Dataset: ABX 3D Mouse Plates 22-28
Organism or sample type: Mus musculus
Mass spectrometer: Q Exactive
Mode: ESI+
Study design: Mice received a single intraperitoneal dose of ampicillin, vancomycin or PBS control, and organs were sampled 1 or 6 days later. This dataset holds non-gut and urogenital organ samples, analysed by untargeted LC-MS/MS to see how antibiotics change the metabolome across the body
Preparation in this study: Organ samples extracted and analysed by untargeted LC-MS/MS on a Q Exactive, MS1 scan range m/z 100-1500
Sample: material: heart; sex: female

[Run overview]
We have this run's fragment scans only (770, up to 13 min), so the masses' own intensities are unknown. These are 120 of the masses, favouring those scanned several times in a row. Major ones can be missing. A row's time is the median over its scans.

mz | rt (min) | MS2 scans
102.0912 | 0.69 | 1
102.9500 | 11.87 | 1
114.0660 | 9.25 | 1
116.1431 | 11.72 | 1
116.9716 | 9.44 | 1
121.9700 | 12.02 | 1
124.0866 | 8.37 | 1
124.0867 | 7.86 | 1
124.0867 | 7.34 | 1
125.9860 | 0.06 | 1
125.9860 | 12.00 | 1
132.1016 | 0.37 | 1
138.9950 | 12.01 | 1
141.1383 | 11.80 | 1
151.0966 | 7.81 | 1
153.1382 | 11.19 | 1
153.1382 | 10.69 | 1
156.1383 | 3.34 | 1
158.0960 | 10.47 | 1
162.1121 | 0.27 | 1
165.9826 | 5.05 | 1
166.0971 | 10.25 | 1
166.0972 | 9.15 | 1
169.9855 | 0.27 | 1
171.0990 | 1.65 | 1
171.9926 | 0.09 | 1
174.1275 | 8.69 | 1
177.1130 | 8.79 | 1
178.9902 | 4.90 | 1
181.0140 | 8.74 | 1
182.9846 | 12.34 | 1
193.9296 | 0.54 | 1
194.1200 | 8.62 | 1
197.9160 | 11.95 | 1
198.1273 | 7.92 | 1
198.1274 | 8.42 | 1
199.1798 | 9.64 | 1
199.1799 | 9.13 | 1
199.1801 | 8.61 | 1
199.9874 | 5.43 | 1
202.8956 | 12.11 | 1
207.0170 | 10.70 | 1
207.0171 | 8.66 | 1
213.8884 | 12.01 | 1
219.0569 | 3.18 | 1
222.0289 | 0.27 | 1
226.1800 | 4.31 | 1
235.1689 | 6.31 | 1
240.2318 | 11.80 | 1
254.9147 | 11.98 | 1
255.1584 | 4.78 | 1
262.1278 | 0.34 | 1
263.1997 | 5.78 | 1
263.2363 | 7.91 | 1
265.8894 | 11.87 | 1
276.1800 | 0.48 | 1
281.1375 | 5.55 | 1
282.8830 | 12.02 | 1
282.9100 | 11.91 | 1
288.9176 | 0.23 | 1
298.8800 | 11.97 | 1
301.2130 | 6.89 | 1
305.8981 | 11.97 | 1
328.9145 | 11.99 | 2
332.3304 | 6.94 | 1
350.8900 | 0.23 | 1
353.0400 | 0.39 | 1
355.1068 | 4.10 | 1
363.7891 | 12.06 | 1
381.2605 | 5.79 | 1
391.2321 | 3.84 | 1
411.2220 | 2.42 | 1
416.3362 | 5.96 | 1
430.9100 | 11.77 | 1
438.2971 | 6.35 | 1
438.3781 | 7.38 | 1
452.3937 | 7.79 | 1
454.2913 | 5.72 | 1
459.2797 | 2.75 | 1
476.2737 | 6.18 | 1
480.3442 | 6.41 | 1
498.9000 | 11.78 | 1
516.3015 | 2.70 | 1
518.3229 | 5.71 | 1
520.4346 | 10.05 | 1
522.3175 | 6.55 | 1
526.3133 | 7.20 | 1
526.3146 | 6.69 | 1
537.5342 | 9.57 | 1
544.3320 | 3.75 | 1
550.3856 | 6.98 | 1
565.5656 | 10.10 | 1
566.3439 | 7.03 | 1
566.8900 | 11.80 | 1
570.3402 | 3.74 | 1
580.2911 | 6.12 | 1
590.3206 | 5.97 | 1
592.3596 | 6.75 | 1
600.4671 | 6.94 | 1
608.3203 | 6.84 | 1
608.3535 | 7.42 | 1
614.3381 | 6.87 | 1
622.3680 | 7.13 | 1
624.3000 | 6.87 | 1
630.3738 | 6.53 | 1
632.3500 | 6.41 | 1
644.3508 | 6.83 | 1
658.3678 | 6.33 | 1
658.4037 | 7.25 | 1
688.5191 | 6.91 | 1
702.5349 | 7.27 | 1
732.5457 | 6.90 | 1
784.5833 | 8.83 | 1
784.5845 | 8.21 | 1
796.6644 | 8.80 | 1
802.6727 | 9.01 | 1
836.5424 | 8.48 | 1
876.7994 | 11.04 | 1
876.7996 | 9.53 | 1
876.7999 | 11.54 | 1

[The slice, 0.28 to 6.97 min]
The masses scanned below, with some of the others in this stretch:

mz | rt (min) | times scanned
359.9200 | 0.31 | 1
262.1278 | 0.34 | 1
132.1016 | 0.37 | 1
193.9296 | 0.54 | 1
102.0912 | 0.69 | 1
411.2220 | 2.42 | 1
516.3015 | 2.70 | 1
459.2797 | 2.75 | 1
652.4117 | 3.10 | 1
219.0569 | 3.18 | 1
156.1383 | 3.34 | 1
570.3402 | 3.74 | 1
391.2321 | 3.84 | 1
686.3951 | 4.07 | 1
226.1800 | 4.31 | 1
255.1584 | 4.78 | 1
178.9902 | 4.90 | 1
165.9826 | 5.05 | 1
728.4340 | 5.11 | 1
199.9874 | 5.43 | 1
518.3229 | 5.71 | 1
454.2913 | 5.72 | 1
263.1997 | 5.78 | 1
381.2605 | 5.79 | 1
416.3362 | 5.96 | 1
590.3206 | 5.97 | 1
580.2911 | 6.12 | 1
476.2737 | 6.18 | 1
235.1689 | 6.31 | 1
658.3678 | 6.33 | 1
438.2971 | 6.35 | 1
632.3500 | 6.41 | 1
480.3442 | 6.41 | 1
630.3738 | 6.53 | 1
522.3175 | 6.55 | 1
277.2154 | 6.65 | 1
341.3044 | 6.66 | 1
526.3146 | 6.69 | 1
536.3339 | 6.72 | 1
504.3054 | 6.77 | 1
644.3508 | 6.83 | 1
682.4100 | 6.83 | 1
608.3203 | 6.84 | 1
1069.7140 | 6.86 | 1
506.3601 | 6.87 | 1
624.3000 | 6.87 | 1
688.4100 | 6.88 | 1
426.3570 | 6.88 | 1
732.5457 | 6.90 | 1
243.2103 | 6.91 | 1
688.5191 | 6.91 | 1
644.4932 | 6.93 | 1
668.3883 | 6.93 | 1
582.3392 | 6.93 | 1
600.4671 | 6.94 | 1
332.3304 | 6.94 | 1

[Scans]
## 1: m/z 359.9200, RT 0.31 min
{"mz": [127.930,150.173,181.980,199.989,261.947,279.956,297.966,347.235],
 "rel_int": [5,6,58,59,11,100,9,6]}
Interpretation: Likely inorganic or metal-containing ion.

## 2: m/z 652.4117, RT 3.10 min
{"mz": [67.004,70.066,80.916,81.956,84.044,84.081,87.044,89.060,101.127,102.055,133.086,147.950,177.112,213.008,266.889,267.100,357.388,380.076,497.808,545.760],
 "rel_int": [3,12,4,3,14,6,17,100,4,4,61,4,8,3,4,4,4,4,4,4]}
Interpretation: [M+NH4]+ of C28H58O15, probably HO-PEG14-OH, OCCOCCOCCOCCOCCOCCOCCOCCOCCOCCOCCOCCOCCOCCO. Class: Organooxygen compounds.
Annotated peaks: 87.044: C4H7O2+; 89.060: C4H9O2+ (piece *CCOCCO); 133.086: C6H13O3+ (piece *CCOCCOCCO); 177.112: C8H17O4+ (piece *CCOCCOCCOCCO)
Chance of each structure for C28H58O15 [M+NH4]+: HO-PEG14-OH, OCCOCCOCCOCCOCCOCCOCCOCCOCCOCCOCCOCCOCCOCCO, p=82%; something else, p=18%

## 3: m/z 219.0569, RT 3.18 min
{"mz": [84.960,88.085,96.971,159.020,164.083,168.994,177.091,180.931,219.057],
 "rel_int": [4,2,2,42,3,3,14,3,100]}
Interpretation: Tentative composition C14H12K+. This ion alone may not settle the call.

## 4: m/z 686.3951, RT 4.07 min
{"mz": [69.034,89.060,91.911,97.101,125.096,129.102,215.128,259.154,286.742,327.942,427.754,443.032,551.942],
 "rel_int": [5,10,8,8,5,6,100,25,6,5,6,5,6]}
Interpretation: Ion C31H60NO15+, likely [M+NH4]+ of C31H56O15; structure open.
Annotated peaks: 69.034: C4H5O+; 89.060: C4H9O2+; 97.101: C7H13+; 125.096: C8H13O+; 215.128: C11H19O4+; 259.154: C13H23O5+

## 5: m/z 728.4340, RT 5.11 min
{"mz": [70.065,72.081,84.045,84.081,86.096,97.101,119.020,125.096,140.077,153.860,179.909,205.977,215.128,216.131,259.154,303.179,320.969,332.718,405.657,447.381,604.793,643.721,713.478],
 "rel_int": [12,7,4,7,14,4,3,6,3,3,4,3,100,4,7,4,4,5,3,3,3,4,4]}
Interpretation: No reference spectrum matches. No confident formula. By mass alone: 125.096 C8H13O+, 86.096 C5H12N+, 84.081 C5H10N+, 72.081 C4H10N+, 70.065 C4H8N+.

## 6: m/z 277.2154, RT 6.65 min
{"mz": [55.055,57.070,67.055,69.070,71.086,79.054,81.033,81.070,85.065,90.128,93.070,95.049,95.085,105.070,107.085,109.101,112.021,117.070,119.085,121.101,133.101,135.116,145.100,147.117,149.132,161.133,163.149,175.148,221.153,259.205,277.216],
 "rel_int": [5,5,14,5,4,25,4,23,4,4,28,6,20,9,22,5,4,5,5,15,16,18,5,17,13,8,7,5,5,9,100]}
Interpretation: The ion is C18H29O2+.
Annotated peaks: 55.055: C4H7+; 57.070: C4H9+; 67.055: C5H7+; 69.070: C5H9+; 71.086: C5H11+; 79.054: C6H7+; 81.033: C5H5O+; 81.070: C6H9+; 85.065: C5H9O+; 93.070: C7H9+; 95.049: C6H7O+; 95.085: C7H11+; 105.070: C8H9+; 107.085: C8H11+; 109.101: C8H13+; 117.070: C9H9+; 119.085: C9H11+; 121.101: C9H13+; 133.101: C10H13+; 135.116: C10H15+; 145.100: C11H13+; 147.117: C11H15+; 149.132: C11H17+; 161.133: C12H17+; 163.149: C12H19+; 175.148: C13H19+; 221.153: C14H21O2+ loss of C4H8; 259.205: C18H27O+ loss of H2O; 277.216: C18H29O2+ precursor

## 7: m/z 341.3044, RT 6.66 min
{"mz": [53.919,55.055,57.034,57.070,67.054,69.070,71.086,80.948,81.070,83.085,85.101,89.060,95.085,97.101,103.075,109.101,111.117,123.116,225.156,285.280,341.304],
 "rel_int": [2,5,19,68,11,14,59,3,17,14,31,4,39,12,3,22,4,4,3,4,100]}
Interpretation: The ion is C21H41O3+. Class: Glycerolipids. May be an in-source fragment.
Annotated peaks: 55.055: C4H7+; 57.034: C3H5O+; 57.070: C4H9+; 67.054: C5H7+; 69.070: C5H9+; 71.086: C5H11+; 81.070: C6H9+; 83.085: C6H11+; 85.101: C6H13+; 95.085: C7H11+; 97.101: C7H13+; 103.075: C5H11O2+; 109.101: C8H13+; 111.117: C8H15+; 123.116: C9H15+; 341.304: C21H41O3+ precursor

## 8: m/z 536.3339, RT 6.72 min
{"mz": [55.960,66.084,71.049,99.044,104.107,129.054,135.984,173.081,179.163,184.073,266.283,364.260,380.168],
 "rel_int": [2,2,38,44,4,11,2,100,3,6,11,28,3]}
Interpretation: The ion is C26H51NO8P+. Class: Glycerophospholipids.
Annotated peaks: 71.049: C4H7O+; 99.044: C5H7O2+; 104.107: C5H14NO+; 129.054: C6H9O3+; 173.081: C8H13O4+; 184.073: C5H15NO4P+; 364.260: C18H39NO4P+

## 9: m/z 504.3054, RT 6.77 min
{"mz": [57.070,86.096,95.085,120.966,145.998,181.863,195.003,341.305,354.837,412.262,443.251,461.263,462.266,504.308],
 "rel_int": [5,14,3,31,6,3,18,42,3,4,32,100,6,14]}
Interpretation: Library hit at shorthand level: LPE 18:0 | C23H48NO7P | [M+Na]+. Class: lysophosphatidylethanolamine.
Annotated peaks: 95.085: C7H11+; 145.998: C2H6NNaO3P+; 195.003: C3H9NaO6P+; 341.305: C21H41O3+; 443.251: C21H41NaO6P+ loss of C2H7NO; 461.263: C21H43NaO7P+ loss of C2H5N; 504.308: C23H48NNaO7P+ precursor

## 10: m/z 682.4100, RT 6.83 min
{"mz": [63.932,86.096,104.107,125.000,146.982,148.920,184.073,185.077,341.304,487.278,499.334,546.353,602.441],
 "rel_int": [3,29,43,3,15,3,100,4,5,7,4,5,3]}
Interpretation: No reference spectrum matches. No confident formula. By mass alone: 104.107 C5H14NO+, 86.096 C5H12N+.

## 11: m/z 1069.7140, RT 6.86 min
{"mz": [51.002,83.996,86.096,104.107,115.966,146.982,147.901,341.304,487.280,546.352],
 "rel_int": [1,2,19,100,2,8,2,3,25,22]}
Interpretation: The ion is C52H108N2NaO14P2+. Class: Glycerophospholipids.
Annotated peaks: 86.096: C5H12N+; 104.107: C5H14NO+; 146.982: C2H5NaO4P+

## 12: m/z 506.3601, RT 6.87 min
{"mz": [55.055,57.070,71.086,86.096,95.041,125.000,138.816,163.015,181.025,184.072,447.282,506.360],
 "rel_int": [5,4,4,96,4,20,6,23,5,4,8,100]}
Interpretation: The ion is C26H53NO6P+. Class: Glycerophospholipids.
Annotated peaks: 55.055: C4H7+; 57.070: C4H9+; 71.086: C5H11+; 86.096: C5H12N+; 125.000: C2H6O4P+; 163.015: C5H8O4P+; 181.025: C5H10O5P+; 184.072: C5H15NO4P+; 506.360: C26H53NO6P+ precursor

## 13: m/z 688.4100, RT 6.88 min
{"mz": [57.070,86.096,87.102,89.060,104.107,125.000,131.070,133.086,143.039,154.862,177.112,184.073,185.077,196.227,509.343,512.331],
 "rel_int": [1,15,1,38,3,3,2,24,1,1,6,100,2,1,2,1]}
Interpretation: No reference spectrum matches. No confident formula. By mass alone: 133.086 C6H13O3+, 89.060 C4H9O2+, 86.096 C5H12N+.

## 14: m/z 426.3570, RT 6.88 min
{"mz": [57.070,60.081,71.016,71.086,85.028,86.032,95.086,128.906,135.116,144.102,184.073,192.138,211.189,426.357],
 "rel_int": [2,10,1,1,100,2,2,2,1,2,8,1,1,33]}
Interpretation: The ion is C25H48NO4+. Class: Fatty Acyls.
Annotated peaks: 60.081: C3H10N+; 85.028: C4H5O2+; 426.357: C25H48NO4+ precursor

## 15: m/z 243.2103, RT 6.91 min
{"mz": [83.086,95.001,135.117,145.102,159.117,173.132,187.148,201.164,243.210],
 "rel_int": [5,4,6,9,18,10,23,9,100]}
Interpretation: The ion is C18H27+.
Annotated peaks: 83.086: C6H11+; 135.117: C10H15+; 145.102: C11H13+ loss of C7H14; 159.117: C12H15+ loss of C6H12; 173.132: C13H17+ loss of C5H10; 187.148: C14H19+ loss of C4H8; 201.164: C15H21+ loss of C3H6; 243.210: C18H27+ precursor

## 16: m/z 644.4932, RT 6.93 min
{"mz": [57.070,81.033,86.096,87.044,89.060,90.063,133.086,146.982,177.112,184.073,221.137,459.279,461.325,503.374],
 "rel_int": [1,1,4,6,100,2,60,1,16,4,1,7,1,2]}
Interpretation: Ion C32H70NO11+, likely [M+NH4]+ of C32H66O11; structure open. Class: Organooxygen compounds.
Annotated peaks: 87.044: C4H7O2+; 89.060: C4H9O2+; 133.086: C6H13O3+; 177.112: C8H17O4+; 459.279: C20H43O11+
Chance of each structure for C32H66O11 [M+NH4]+: CCCCCCCCCCCCOCCOCCOCCOCCOCCOCCOCCOCCOCCOCCO, p=37%; CC(C)CC(C)CC(CC(C)C)OCCOCCOCCOCCOCCOCCOCCOCCOCCOCCO, p=6%; CCCCCCCCCCC(C)OCCOCCOCCOCCOCCOCCOCCOCCOCCOCCO (in silico), p=4%; something else, p=53%

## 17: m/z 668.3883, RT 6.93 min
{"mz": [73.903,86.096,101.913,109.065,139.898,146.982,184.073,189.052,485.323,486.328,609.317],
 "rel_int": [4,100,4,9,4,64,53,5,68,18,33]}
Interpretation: Tentative composition C33H60NNaO9P+.
Annotated peaks: 86.096: C5H12N+; 109.065: C7H9O+; 146.982: C2H5NaO4P+; 609.317: C30H51NaO9P+ loss of C3H9N

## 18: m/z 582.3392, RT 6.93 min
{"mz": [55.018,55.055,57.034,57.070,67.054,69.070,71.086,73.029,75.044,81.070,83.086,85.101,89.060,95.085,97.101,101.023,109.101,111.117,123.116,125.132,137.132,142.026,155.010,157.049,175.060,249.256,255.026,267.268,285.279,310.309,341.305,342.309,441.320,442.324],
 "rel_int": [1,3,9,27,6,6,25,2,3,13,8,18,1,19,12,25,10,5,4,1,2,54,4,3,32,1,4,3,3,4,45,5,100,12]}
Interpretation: A weak lead: PE 22:1;O2, C27H52NO10P, [M+H]+.
Annotated peaks: 57.034: C3H5O+; 57.070: C4H9+; 67.054: C5H7+; 69.070: C5H9+; 71.086: C5H11+; 81.070: C6H9+; 83.086: C6H11+; 85.101: C6H13+; 95.085: C7H11+; 97.101: C7H13+; 101.023: C4H5O3+; 109.101: C8H13+; 111.117: C8H15+; 123.116: C9H15+; 142.026: C2H9NO4P+; 155.010: C3H8O5P+; 175.060: C7H11O5+; 341.305: C21H41O3+; 441.320: C25H45O6+

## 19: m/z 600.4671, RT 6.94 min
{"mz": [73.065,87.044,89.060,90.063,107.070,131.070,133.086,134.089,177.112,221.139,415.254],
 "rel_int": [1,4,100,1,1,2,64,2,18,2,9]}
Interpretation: Likely Polidocanol, CCCCCCCCCCCCOCCOCCOCCOCCOCCOCCOCCOCCOCCO or a close isomer (C30H62O10, [M+NH4]+). Class: Organooxygen compounds.
Annotated peaks: 87.044: C4H7O2+; 89.060: C4H9O2+; 133.086: C6H13O3+; 177.112: C8H17O4+; 415.254: C18H39O10+

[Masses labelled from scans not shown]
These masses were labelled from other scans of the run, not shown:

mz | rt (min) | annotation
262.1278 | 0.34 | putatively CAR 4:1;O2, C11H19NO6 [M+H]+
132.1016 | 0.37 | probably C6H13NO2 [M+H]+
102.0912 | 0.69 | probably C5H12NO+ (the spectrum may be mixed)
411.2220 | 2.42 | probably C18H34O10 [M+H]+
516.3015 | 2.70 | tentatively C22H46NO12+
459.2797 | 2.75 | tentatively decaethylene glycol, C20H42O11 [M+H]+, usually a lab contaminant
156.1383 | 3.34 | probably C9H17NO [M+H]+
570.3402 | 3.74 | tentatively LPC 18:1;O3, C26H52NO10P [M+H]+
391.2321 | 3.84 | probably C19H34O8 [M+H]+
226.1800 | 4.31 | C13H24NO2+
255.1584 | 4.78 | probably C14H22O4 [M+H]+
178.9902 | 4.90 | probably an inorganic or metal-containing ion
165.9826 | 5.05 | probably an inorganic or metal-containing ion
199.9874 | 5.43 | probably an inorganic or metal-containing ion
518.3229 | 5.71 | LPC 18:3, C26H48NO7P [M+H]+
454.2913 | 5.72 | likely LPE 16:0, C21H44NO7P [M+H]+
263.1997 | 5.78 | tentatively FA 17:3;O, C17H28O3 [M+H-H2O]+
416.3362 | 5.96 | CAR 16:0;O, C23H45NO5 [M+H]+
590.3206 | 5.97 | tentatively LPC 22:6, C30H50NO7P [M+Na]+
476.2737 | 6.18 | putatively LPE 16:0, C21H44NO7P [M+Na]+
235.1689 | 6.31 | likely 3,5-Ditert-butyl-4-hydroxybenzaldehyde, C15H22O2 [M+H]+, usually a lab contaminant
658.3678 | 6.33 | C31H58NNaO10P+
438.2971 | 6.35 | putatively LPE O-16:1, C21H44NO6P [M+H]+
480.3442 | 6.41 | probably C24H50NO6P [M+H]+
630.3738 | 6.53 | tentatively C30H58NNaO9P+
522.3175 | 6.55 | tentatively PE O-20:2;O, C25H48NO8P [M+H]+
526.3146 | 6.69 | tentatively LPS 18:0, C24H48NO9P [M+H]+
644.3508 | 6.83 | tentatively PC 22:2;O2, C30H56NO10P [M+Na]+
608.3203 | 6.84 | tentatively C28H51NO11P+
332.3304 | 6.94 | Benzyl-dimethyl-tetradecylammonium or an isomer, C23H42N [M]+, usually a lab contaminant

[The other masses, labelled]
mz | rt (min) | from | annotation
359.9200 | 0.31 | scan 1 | probably an inorganic or metal-containing ion
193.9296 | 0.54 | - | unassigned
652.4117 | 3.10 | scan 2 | likely HO-PEG14-OH, C28H58O15 [M+NH4]+, usually a lab contaminant
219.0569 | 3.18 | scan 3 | tentatively C14H12K+
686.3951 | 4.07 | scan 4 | probably C31H56O15 [M+NH4]+
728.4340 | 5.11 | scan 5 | unassigned
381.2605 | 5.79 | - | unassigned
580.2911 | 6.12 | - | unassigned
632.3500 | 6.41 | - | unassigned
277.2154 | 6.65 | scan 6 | C18H29O2+
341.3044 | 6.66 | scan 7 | C21H41O3+
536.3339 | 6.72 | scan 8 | C26H51NO8P+
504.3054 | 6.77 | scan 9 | putatively LPE 18:0, C23H48NO7P [M+Na]+
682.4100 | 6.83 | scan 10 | unassigned
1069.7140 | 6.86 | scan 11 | C52H108N2NaO14P2+
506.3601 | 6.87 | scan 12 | C26H53NO6P+
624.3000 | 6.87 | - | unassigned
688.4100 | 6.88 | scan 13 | unassigned
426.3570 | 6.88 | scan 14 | C25H48NO4+
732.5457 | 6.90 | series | probably a PEG-type polymer or detergent, one of a series with steps of C2H4O
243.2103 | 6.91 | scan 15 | C18H27+
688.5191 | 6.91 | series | probably a PEG-type polymer or detergent, one of a series with steps of C2H4O
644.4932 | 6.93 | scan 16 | probably C32H66O11 [M+NH4]+, in a PEG-type series, so probably a contaminant
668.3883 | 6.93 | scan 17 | tentatively C33H60NNaO9P+
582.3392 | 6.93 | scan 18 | tentatively PE 22:1;O2, C27H52NO10P [M+H]+
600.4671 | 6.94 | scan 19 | likely Polidocanol or an isomer, C30H62O10 [M+NH4]+, usually a lab contaminant